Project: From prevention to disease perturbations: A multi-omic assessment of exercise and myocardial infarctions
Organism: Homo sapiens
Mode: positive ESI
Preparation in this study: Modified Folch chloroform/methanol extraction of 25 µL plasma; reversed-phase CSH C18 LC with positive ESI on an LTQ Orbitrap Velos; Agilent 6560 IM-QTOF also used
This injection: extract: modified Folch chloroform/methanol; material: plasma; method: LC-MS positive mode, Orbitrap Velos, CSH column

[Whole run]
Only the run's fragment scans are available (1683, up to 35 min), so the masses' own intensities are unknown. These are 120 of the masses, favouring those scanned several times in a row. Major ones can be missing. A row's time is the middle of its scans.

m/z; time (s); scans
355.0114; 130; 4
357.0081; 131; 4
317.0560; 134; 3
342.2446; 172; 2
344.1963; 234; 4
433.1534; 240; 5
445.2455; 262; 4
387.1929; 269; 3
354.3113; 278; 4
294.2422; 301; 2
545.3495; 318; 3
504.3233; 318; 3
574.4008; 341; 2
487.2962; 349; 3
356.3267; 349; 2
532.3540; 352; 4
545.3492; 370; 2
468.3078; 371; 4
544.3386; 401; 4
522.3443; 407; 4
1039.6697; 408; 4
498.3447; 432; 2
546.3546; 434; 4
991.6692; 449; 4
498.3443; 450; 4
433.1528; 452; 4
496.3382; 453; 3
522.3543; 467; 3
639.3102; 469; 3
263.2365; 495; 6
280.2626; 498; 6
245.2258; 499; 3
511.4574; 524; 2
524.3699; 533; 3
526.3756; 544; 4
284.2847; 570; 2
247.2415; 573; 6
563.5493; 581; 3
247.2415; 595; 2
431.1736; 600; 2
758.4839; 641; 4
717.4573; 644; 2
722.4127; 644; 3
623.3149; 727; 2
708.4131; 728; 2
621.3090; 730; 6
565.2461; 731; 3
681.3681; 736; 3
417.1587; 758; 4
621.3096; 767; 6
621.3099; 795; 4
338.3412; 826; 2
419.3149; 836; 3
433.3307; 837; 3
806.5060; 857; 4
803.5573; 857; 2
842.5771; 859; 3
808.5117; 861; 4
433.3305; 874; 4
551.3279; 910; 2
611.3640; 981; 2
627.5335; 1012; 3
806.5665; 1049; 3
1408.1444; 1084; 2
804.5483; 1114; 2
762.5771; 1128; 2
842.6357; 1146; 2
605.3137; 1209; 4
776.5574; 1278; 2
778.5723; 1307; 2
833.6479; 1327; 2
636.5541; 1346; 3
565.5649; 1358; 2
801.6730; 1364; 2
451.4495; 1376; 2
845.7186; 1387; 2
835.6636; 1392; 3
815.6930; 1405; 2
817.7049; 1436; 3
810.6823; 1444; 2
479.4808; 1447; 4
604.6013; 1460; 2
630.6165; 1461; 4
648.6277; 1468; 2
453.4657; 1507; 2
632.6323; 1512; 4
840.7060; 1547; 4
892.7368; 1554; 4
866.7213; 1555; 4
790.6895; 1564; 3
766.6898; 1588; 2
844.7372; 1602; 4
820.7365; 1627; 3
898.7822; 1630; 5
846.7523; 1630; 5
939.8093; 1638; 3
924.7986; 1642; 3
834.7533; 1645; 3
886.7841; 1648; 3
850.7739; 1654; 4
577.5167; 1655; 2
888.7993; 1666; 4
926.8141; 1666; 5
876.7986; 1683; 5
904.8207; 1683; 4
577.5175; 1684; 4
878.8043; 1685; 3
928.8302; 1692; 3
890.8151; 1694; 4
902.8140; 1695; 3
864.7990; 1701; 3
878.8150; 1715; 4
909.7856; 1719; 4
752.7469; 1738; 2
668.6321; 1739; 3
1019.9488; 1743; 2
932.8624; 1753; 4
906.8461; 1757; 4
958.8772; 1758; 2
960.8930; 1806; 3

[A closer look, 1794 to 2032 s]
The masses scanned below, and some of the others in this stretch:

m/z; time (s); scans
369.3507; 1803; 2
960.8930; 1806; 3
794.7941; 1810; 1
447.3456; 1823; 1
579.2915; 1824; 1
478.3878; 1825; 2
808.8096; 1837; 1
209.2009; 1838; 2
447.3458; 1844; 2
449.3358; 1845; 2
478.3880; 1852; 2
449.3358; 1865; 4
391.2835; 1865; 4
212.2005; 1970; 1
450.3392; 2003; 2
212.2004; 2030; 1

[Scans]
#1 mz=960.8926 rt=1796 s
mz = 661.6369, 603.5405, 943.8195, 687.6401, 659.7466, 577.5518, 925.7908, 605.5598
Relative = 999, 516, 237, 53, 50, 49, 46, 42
The ion is C61H118NO6+. Confidence 0.98. Class: Glycerolipids. A better scan would help confirm this.

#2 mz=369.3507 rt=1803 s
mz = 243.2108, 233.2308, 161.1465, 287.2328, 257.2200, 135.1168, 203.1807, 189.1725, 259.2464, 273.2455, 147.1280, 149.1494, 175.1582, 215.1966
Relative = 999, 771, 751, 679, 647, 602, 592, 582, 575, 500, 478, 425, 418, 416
Best ion formula, uncertain: C27H45+. Much of the strong signal is not assigned to this ion.

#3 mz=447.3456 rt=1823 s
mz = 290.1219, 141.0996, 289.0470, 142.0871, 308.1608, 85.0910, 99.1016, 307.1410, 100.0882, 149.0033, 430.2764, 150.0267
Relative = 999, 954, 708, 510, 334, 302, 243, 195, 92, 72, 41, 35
Best ion formula, uncertain: C28H47O4+. A better scan would help confirm this. Much of the strong signal is not assigned to this ion.

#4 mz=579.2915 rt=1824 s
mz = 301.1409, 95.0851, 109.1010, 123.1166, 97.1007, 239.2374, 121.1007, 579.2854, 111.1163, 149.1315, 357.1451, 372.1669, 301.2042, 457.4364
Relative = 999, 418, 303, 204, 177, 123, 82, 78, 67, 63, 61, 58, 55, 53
Best ion formula, uncertain: C32H44NaO8+. Confidence 0.59.
Peak assignments:
  357.1451 C22H22NaO3+
  301.1409 C16H22NaO4+
  239.2374 C16H31O+
  149.1315 C11H17+
  123.1166 C9H15+
  121.1007 C9H13+
  111.1163 C8H15+
  109.1010 C8H13+
  97.1007 C7H13+
  95.0851 C7H11+

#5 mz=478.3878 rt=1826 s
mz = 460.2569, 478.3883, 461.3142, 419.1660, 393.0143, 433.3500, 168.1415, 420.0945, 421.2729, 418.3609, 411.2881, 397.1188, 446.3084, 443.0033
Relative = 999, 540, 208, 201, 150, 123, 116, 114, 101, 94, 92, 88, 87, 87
Best ion formula, uncertain: C29H52NO4+. A better scan would help confirm this. Much of the strong signal is not assigned to this ion.

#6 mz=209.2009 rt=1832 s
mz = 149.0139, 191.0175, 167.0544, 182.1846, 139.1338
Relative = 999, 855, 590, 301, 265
Likely siloxane background ion. A better scan would help confirm this. Confidence 0.86.

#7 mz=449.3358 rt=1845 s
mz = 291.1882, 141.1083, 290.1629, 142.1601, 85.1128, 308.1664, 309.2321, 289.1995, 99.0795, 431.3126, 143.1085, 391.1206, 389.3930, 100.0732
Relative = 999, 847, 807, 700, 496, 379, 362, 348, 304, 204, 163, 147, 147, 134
Best ion formula, uncertain: C26H45N2O4+. A better scan would help confirm this.

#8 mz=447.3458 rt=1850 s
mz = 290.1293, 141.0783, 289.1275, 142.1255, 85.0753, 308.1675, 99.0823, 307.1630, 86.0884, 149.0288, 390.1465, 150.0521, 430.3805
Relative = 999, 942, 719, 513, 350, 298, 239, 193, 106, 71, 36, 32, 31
Best ion formula, uncertain: C28H47O4+. A better scan would help confirm this. Much of the strong signal is not assigned to this ion.

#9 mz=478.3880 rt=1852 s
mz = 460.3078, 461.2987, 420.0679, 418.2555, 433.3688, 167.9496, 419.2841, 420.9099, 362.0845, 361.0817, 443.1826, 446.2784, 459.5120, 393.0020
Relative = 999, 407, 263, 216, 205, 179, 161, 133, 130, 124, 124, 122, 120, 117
Best ion formula, uncertain: C29H52NO4+. Much of the strong signal is not assigned to this ion.

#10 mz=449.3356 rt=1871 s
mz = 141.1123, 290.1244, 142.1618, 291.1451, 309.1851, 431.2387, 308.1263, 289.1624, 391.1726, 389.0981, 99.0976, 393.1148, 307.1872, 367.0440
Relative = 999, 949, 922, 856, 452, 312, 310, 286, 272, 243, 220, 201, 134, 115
Best ion formula, uncertain: C26H45N2O4+. A better scan would help confirm this. Much of the strong signal is not assigned to this ion.

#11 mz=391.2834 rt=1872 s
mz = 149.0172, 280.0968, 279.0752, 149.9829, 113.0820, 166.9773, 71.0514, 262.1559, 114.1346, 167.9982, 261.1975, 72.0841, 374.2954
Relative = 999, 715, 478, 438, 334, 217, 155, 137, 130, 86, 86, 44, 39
Best ion formula, uncertain: C24H39O4+. A better scan would help confirm this. Much of the strong signal is not assigned to this ion.

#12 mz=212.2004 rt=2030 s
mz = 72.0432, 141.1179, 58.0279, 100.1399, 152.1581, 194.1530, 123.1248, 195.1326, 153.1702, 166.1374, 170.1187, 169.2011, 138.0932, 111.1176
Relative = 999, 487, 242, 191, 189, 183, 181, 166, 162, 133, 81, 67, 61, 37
C13H26NO+; most likely C13H25NO as [M+H]+. No structure assigned. Much of the strong signal is not assigned to this ion.

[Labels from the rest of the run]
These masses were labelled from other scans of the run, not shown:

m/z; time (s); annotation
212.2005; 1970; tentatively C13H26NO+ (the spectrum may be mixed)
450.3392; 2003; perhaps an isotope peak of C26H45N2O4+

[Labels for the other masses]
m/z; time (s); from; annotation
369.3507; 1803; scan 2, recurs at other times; tentatively C27H45+ (the spectrum may be mixed) (perhaps background, or a peak's tail)
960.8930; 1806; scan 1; probably C61H118NO6+
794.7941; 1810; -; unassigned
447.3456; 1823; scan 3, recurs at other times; tentatively C28H47O4+ (the spectrum may be mixed) (perhaps background, or a peak's tail)
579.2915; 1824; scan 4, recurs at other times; tentatively C32H44NaO8+ (perhaps background, or a peak's tail)
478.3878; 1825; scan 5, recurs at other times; tentatively C29H52NO4+ (the spectrum may be mixed) (perhaps background, or a peak's tail)
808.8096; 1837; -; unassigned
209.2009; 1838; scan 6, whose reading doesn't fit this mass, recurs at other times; unassigned (perhaps background, or a peak's tail)
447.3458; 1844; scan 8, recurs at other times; tentatively C28H47O4+ (the spectrum may be mixed) (perhaps background, or a peak's tail)
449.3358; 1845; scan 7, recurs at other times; tentatively C26H45N2O4+ (perhaps background, or a peak's tail)
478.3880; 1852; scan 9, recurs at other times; tentatively C29H52NO4+ (the spectrum may be mixed) (perhaps background, or a peak's tail)
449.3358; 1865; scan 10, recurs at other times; tentatively C26H45N2O4+ (the spectrum may be mixed) (perhaps background, or a peak's tail)
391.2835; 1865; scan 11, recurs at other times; tentatively C24H39O4+ (the spectrum may be mixed) (perhaps background, or a peak's tail)
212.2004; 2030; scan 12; probably C13H25NO [M+H]+ (the spectrum may be mixed)